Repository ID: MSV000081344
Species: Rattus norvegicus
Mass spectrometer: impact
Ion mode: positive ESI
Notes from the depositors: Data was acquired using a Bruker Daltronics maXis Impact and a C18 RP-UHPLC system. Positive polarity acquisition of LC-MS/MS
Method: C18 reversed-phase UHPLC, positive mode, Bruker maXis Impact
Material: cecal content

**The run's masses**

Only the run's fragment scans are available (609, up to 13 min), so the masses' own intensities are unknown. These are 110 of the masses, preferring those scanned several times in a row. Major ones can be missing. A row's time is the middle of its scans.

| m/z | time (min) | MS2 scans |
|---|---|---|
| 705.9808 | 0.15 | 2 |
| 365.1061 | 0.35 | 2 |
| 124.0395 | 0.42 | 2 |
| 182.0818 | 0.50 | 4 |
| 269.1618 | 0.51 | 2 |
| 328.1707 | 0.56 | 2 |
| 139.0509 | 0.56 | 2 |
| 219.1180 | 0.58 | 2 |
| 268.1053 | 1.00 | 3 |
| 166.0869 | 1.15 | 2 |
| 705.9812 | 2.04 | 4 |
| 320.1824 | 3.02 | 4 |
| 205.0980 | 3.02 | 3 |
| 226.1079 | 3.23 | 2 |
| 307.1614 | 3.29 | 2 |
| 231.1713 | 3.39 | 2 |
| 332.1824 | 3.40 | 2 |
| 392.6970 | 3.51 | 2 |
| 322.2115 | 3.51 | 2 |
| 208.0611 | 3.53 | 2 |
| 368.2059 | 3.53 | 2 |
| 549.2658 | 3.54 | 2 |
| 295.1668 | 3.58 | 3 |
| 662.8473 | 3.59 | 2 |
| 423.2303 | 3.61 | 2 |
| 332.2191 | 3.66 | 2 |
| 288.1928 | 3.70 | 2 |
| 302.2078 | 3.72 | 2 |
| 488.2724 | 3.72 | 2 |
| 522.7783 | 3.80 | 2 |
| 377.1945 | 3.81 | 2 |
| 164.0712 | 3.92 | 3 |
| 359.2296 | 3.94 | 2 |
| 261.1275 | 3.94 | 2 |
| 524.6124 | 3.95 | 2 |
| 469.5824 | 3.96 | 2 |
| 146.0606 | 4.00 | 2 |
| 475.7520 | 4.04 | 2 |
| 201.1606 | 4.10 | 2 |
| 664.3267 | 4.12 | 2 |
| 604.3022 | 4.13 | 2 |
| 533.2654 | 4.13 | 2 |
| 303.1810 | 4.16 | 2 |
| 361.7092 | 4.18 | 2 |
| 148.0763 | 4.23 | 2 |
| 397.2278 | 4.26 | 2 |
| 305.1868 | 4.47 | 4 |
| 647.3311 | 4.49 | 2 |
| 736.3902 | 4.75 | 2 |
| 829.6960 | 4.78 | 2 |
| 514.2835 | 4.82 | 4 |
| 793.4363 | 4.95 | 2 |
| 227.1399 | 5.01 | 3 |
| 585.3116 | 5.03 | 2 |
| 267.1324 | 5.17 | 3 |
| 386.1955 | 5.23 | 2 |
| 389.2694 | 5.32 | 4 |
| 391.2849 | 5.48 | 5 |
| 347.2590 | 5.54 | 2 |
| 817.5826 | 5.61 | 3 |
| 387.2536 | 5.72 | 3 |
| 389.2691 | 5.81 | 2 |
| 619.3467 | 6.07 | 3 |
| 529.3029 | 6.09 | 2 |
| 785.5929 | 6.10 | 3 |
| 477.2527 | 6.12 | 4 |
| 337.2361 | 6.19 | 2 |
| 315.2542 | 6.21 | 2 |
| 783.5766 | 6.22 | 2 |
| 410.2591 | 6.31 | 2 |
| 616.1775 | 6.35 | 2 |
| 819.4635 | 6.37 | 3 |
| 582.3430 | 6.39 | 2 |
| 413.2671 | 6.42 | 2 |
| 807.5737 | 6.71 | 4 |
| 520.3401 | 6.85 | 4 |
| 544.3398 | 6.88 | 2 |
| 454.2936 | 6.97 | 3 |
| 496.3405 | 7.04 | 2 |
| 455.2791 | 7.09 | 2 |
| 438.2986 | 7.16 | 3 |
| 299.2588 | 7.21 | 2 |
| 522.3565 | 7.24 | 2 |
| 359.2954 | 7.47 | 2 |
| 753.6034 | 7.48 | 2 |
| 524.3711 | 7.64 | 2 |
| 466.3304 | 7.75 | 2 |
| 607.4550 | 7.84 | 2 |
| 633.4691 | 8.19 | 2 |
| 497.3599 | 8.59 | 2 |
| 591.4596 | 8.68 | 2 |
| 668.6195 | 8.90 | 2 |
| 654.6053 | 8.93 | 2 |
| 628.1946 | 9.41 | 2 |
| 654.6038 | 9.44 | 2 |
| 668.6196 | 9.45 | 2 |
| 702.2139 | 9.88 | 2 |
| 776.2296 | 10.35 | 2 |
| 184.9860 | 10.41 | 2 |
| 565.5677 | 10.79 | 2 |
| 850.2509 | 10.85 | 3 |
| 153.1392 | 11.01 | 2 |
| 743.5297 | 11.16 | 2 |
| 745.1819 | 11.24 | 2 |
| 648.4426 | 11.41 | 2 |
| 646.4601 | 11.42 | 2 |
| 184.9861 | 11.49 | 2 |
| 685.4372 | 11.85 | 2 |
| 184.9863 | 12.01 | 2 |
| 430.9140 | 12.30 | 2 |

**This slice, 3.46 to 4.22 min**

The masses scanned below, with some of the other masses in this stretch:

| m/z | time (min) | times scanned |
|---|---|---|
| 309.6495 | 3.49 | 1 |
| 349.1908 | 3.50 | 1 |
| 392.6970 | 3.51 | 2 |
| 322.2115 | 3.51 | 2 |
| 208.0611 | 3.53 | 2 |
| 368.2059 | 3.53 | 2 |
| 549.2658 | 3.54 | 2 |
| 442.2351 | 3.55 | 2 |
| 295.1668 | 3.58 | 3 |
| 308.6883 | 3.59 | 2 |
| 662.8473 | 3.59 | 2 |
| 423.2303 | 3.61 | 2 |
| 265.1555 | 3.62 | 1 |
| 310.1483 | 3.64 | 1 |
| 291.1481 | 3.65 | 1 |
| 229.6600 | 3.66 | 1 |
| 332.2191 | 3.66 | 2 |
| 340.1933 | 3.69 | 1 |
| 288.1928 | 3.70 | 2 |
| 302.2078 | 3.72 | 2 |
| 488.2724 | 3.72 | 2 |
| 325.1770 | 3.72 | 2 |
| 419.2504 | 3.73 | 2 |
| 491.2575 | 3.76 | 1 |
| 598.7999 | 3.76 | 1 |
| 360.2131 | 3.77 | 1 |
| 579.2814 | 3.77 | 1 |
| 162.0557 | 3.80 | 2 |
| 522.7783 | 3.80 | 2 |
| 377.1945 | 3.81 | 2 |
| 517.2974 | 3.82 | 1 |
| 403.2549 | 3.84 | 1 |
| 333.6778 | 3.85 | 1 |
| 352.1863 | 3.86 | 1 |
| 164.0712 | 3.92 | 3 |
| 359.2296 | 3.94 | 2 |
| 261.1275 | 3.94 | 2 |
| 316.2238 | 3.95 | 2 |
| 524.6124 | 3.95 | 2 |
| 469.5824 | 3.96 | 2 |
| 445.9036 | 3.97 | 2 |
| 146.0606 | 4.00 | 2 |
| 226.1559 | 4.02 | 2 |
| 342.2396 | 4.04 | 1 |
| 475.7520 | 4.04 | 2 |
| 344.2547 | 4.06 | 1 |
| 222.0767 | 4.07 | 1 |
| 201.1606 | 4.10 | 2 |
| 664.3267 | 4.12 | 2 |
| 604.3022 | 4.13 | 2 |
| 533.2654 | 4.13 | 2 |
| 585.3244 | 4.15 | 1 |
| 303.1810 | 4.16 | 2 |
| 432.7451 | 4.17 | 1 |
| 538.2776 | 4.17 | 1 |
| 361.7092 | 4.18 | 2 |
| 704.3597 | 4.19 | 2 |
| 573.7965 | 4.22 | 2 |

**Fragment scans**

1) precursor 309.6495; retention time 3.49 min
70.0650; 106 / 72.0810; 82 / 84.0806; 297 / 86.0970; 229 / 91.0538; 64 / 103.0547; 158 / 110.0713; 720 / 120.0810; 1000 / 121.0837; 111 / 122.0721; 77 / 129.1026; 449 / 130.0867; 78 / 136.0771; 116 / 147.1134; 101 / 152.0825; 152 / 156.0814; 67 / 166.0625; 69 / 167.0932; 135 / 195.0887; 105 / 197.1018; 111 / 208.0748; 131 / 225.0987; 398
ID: Fragments with one fitting formula: 103.0547 C8H7+, 86.0970 C5H12N+, 84.0806 C5H10N+, 72.0810 C4H10N+, 70.0650 C4H8N+. Commonly read as 86.0970 (leucine or isoleucine immonium), 84.0806 (lysine or pipecolate immonium), though other structures fit. No formula scored well. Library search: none.

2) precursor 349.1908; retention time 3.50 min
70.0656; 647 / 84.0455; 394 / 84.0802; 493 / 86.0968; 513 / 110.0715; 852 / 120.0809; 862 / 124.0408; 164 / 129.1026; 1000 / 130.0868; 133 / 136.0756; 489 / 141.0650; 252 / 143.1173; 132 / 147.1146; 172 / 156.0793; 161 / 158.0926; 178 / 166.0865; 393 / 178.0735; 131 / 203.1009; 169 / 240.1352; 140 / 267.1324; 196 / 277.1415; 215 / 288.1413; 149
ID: Fragments with one fitting formula: 120.0809 C8H10N+, 86.0968 C5H12N+, 84.0802 C5H10N+, 84.0455 C4H6NO+, 70.0656 C4H8N+. Commonly read as 120.0809 (phenylalanine immonium), 86.0968 (leucine or isoleucine immonium), 84.0802 (lysine or pipecolate immonium), though other structures fit. No formula scored well. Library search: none.

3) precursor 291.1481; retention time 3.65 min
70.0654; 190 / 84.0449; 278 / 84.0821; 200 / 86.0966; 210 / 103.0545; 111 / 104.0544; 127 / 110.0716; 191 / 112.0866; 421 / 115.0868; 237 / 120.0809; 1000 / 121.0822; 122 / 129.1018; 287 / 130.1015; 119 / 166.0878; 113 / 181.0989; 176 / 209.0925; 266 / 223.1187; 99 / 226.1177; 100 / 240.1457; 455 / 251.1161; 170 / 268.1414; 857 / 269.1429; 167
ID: Fragments with one fitting formula: 120.0809 C8H10N+, 115.0868 C5H11N2O+, 112.0866 C5H10N3+, 86.0966 C5H12N+, 84.0449 C4H6NO+. Commonly read as 120.0809 (phenylalanine immonium), 86.0966 (leucine or isoleucine immonium), 84.0449 (glutamate or glutamine fragment), though other structures fit. No formula scored well. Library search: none.

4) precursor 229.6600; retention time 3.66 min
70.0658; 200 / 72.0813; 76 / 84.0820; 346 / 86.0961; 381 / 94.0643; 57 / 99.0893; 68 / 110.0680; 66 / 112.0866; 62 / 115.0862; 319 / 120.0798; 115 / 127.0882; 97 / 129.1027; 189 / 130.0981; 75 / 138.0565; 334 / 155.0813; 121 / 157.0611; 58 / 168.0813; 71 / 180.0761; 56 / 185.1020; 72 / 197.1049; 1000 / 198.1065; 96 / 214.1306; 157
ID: No formula scored well. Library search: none.

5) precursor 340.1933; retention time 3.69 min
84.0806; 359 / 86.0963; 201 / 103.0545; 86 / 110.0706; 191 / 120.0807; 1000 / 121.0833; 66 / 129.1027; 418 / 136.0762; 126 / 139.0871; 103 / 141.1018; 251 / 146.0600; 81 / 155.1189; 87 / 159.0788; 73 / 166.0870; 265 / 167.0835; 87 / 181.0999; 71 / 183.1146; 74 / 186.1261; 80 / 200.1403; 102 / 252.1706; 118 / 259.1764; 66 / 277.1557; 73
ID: Fragments with one fitting formula: 129.1027 C6H13N2O+, 120.0807 C8H10N+, 110.0706 C5H8N3+, 86.0963 C5H12N+, 84.0806 C5H10N+. Commonly read as 120.0807 (phenylalanine immonium), 110.0706 (histidine immonium), 86.0963 (leucine or isoleucine immonium), though other structures fit. No formula scored well. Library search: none.

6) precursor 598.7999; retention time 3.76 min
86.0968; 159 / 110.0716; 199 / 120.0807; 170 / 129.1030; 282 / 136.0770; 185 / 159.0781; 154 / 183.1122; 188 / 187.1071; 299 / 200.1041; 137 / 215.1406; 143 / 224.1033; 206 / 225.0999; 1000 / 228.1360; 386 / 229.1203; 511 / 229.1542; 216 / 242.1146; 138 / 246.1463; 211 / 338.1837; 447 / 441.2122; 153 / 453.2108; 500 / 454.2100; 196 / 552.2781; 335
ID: Fragments with one fitting formula: 129.1030 C6H13N2O+, 120.0807 C8H10N+, 86.0968 C5H12N+. Commonly read as 120.0807 (phenylalanine immonium), 86.0968 (leucine or isoleucine immonium), though other structures fit. No formula scored well. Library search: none.

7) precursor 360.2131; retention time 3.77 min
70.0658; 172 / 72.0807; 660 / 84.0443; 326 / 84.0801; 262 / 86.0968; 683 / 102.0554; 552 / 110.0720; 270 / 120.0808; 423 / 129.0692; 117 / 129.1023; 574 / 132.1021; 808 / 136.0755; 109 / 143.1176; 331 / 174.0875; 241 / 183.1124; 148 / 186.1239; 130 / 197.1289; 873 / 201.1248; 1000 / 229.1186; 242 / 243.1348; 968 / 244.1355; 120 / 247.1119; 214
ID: Fragment formulas: 243.1348 C11H19N2O4+, 201.1248 C9H17N2O3+, 197.1289 C10H17N2O2+, 132.1021 C6H14NO2+, 86.0968 C5H12N+, 72.0807 C4H10N+. Likely formula C16H29N3O6 ([M+H]+, ion C16H30N3O6+). (p = 0.97).
Ranked candidates for C16H29N3O6 [M+H]+: Val-Glu-Leu, CC(C)CC(NC(=O)C(CCC(=O)O)NC(=O)C(N)C(C)C)C(=O)O, p=0.11; Glu-Leu-Val, CC(C)CC(NC(=O)C(N)CCC(=O)O)C(=O)NC(C(=O)O)C(C)C, p=0.06; Val-Glu-Ile, CCC(C)C(NC(=O)C(CCC(=O)O)NC(=O)C(N)C(C)C)C(=O)O, p=0.06; Glu-Val-Leu, CC(C)CC(NC(=O)C(NC(=O)C(N)CCC(=O)O)C(C)C)C(=O)O, p=0.04; Glu-Ile-Val, CCC(C)C(NC(=O)C(N)CCC(=O)O)C(=O)NC(C(=O)O)C(C)C, p=0.03; other, p=0.70

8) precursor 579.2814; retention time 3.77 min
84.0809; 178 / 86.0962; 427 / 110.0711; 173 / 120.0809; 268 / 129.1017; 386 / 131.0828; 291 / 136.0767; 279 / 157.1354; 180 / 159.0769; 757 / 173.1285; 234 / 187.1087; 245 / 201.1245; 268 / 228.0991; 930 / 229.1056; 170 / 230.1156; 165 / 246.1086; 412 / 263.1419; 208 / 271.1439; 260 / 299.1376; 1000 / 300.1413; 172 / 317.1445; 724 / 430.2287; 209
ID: Best ion formula, uncertain: C23H43N6O9S+. This scan alone may not settle the call. (p = 0.71)

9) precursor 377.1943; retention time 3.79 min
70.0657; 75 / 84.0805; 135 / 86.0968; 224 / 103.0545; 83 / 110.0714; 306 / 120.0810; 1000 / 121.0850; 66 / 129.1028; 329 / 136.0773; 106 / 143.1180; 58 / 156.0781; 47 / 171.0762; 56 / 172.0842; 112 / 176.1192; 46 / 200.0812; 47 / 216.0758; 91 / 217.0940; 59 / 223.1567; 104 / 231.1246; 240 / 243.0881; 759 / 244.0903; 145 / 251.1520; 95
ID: Fragments with one fitting formula: 129.1028 C6H13N2O+, 120.0810 C8H10N+, 110.0714 C5H8N3+, 86.0968 C5H12N+, 84.0805 C5H10N+. Commonly read as 120.0810 (phenylalanine immonium), 110.0714 (histidine immonium), 86.0968 (leucine or isoleucine immonium), though other structures fit. No formula scored well. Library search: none.

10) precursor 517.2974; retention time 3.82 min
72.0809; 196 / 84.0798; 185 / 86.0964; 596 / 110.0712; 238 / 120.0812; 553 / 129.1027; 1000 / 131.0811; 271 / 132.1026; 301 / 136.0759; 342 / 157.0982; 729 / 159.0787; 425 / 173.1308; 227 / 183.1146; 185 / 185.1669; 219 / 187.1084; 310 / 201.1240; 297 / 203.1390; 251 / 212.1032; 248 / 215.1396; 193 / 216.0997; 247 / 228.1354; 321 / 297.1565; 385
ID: Peaks explained: 157.0982 C7H13N2O2+, 129.1027 C6H13N2O+. Best ion formula, uncertain: C22H41N6O8+. (p = 0.66)

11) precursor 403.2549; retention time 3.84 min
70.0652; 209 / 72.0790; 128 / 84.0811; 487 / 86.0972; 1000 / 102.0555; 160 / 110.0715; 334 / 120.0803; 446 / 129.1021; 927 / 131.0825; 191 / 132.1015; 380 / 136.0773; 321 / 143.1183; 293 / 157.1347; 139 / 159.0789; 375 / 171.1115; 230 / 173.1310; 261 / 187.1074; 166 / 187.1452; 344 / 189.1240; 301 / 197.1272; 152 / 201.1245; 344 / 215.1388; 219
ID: Likely formula C18H34N4O6 ([M+H]+, ion C18H35N4O6+). This scan alone may not settle the call. (p = 0.70)

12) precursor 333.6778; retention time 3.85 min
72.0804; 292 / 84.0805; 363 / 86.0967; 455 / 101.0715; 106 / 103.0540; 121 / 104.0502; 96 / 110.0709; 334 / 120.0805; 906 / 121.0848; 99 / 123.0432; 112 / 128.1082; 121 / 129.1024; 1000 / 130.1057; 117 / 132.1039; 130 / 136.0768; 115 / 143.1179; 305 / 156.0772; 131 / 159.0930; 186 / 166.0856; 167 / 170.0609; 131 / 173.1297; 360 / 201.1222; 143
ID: Fragments with one fitting formula: 120.0805 C8H10N+, 110.0709 C5H8N3+, 86.0967 C5H12N+, 84.0805 C5H10N+, 72.0804 C4H10N+. Commonly read as 120.0805 (phenylalanine immonium), 110.0709 (histidine immonium), 86.0967 (leucine or isoleucine immonium), though other structures fit. No formula scored well. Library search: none.

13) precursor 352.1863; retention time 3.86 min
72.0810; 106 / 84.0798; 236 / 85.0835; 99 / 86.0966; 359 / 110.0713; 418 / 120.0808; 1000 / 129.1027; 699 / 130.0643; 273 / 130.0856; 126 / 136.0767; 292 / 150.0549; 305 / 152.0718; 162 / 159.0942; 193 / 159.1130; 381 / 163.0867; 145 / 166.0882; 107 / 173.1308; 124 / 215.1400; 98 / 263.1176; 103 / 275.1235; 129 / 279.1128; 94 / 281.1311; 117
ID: Assigned ions: 159.1130 C7H15N2O2+, 150.0549 C8H8NO2+, 129.1027 C6H13N2O+, 120.0808 C8H10N+, 110.0713 C5H8N3+, 86.0966 C5H12N+. Likely formula C17H25N3O5 ([M+H]+, ion C17H26N3O5+). (p = 0.88)

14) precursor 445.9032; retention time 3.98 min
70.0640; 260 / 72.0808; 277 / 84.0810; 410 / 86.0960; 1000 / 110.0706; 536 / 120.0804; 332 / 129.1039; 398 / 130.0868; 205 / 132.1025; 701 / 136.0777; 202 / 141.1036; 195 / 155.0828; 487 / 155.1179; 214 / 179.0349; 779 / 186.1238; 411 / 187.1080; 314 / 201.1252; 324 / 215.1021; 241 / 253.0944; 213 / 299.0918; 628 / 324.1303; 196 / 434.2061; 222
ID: Fragments with one fitting formula: 132.1025 C6H14NO2+, 120.0804 C8H10N+, 110.0706 C5H8N3+, 86.0960 C5H12N+, 84.0810 C5H10N+. Commonly read as 120.0804 (phenylalanine immonium), 110.0706 (histidine immonium), 86.0960 (leucine or isoleucine immonium), though other structures fit. No formula scored well. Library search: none.

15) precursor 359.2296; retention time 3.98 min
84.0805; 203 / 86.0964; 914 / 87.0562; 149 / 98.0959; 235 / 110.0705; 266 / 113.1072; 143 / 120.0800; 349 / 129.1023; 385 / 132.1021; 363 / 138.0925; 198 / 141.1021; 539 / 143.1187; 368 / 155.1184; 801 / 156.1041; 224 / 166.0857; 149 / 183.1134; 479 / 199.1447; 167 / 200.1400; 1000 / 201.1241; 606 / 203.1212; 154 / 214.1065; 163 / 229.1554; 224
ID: Assigned ions: 200.1400 C9H18N3O2+, 155.1184 C8H15N2O+, 86.0964 C5H12N+. Tentatively Asn-Ile-Leu, CCC(C)C(NC(=O)C(N)CC(N)=O)C(=O)NC(CC(C)C)C(=O)O or a related isomer (C16H30N4O5, [M+H]+). (p = 0.52)

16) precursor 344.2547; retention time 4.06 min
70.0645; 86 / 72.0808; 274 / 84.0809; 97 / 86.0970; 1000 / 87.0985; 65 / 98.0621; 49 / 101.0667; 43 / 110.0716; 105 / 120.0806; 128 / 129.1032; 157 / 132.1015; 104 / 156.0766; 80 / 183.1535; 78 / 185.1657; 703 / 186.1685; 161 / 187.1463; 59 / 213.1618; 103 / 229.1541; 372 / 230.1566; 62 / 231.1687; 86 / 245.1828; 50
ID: Assigned product ions: 229.1541 C11H21N2O3+, 185.1657 C10H21N2O+, 86.0970 C5H12N+, 72.0808 C4H10N+. Likely formula C17H33N3O4 ([M+H]+, ion C17H34N3O4+). (p = 0.96)

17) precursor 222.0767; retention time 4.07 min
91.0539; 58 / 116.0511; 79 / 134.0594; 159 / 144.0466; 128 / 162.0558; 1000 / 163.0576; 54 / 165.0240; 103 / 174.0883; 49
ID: Likely formula C11H11NO4 ([M+H]+, ion C11H12NO4+). (p = 0.97). Likely class: Indoles and derivatives.
Ranked candidates for C11H11NO4 [M+H]+: Methyl 5-hydroxyoxindole-3-acetate, COC(=O)CC1C(=O)Nc2ccc(O)cc21, p=0.11; 3,5-dihydroxy-3-(2-oxopropyl)-1H-indol-2-one, CC(=O)CC1(O)C(=O)Nc2ccc(O)cc21, p=0.05; other, p=0.84

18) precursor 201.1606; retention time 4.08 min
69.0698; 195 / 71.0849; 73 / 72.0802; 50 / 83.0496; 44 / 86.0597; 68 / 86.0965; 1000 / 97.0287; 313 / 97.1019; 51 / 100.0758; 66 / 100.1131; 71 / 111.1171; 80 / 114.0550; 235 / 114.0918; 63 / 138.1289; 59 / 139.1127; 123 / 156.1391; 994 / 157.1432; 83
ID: Assigned ions: 156.1391 C9H18NO+, 114.0550 C5H8NO2+, 97.0287 C5H5O2+, 86.0965 C5H12N+. Ion formula C10H21N2O2+; adduct and structure open. (p = 0.96)

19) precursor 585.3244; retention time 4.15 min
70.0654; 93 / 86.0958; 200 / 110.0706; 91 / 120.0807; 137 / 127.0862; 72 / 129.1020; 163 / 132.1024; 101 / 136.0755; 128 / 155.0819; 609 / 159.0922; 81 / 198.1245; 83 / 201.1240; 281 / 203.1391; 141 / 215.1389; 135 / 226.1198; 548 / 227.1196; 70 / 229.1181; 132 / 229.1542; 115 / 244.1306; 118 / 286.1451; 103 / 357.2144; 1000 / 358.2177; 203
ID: Fragment formulas: 226.1198 C10H16N3O3+, 201.1240 C9H17N2O3+, 155.0819 C7H11N2O2+, 86.0958 C5H12N+. Likely formula C26H44N6O9 ([M+H]+, ion C26H45N6O9+). (p = 0.95)

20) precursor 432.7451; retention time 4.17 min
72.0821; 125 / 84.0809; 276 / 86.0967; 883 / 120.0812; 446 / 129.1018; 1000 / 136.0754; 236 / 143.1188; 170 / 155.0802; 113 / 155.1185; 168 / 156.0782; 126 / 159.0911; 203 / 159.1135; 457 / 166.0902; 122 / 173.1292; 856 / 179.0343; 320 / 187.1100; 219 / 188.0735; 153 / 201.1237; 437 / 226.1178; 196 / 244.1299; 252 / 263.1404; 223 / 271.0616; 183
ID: Fragments with one fitting formula: 159.0911 C10H11N2+, 143.1188 C7H15N2O+, 120.0812 C8H10N+, 86.0967 C5H12N+, 84.0809 C5H10N+. Commonly read as 159.0911 (tryptophan immonium), 120.0812 (phenylalanine immonium), 86.0967 (leucine or isoleucine immonium), though other structures fit. No formula scored well. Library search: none.

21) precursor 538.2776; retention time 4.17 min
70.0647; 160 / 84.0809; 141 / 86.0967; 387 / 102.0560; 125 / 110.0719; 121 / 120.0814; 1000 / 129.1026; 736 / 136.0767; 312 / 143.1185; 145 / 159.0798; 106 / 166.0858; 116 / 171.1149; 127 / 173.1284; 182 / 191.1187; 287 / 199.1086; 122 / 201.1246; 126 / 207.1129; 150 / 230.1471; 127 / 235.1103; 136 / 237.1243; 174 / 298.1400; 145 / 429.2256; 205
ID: Fragments with one fitting formula: 143.1185 C7H15N2O+, 136.0767 C8H10NO+, 120.0814 C8H10N+, 86.0967 C5H12N+, 70.0647 C4H8N+. Commonly read as 136.0767 (tyrosine immonium), 120.0814 (phenylalanine immonium), 86.0967 (leucine or isoleucine immonium), though other structures fit. Tentative formulas, best first: C26H40N3O9+, score 0.24. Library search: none.

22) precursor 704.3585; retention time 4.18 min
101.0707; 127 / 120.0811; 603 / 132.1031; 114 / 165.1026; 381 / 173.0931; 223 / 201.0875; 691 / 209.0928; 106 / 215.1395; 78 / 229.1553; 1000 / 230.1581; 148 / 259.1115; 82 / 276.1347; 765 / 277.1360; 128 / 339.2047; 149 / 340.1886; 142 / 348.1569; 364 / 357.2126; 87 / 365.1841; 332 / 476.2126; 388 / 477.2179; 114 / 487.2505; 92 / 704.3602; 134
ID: Fragments: 276.1347 C14H18N3O3+, 229.1553 C11H21N2O3+. Likely formula C33H49N7O10 ([M+H]+, ion C33H50N7O10+). (p = 0.97)

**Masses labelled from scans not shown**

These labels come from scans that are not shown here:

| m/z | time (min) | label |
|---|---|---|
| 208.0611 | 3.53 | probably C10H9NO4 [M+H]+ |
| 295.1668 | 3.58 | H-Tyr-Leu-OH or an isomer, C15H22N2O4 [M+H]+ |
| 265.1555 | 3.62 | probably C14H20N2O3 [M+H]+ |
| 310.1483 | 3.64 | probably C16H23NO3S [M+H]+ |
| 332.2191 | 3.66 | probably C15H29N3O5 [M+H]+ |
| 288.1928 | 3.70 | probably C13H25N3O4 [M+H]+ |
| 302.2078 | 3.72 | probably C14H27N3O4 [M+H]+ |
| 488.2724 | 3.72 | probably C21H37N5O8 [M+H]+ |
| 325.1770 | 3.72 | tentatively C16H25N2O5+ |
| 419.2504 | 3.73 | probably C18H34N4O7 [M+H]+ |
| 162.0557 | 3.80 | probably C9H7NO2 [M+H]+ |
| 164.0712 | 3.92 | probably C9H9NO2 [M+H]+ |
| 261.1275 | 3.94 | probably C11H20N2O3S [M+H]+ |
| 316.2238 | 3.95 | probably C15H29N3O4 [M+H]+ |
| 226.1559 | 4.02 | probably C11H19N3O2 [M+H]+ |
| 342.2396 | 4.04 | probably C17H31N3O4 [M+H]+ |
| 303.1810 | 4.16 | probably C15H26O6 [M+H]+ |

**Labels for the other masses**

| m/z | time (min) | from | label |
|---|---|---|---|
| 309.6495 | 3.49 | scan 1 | no label |
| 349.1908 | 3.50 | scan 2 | no label |
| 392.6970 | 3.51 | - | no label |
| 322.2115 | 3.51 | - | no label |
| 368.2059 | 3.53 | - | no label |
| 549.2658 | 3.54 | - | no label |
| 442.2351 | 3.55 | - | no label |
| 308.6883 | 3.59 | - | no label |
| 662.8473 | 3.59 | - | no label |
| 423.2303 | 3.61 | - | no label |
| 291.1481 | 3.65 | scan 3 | no label |
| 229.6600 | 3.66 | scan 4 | no label |
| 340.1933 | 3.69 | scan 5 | no label |
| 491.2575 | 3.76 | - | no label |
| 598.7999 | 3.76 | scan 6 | no label |
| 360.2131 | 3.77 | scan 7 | probably C16H29N3O6 [M+H]+ |
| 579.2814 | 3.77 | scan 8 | tentatively C23H43N6O9S+ |
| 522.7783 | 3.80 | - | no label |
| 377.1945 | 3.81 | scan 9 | no label |
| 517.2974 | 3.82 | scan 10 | tentatively C22H41N6O8+ |
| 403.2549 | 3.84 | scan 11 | probably C18H34N4O6 [M+H]+ |
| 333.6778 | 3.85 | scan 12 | no label |
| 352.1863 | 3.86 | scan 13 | probably C17H25N3O5 [M+H]+ |
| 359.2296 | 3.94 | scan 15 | tentatively Asn-Ile-Leu or an isomer, C16H30N4O5 [M+H]+ |
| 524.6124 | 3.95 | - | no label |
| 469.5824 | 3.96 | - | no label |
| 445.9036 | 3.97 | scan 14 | no label |
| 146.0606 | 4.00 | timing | probably [M+H-H2O]+ of the molecule that gives 164.0712 (C9H9NO2) |
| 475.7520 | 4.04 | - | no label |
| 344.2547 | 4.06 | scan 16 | probably C17H33N3O4 [M+H]+ |
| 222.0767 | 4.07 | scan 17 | probably C11H11NO4 [M+H]+ |
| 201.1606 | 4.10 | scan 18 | C10H21N2O2+ |
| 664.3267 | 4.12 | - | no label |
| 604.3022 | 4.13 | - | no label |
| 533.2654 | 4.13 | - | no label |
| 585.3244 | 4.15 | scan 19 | probably C26H44N6O9 [M+H]+ |
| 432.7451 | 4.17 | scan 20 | no label |
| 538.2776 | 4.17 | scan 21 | no label |
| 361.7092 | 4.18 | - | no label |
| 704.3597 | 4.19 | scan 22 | probably C33H49N7O10 [M+H]+ |
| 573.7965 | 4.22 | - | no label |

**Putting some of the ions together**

- At 3.92 min, 2 masses probably come from one molecule, C9H9NO2: 164.0712 [M+H]+ and 146.0606 [M+H-H2O]+.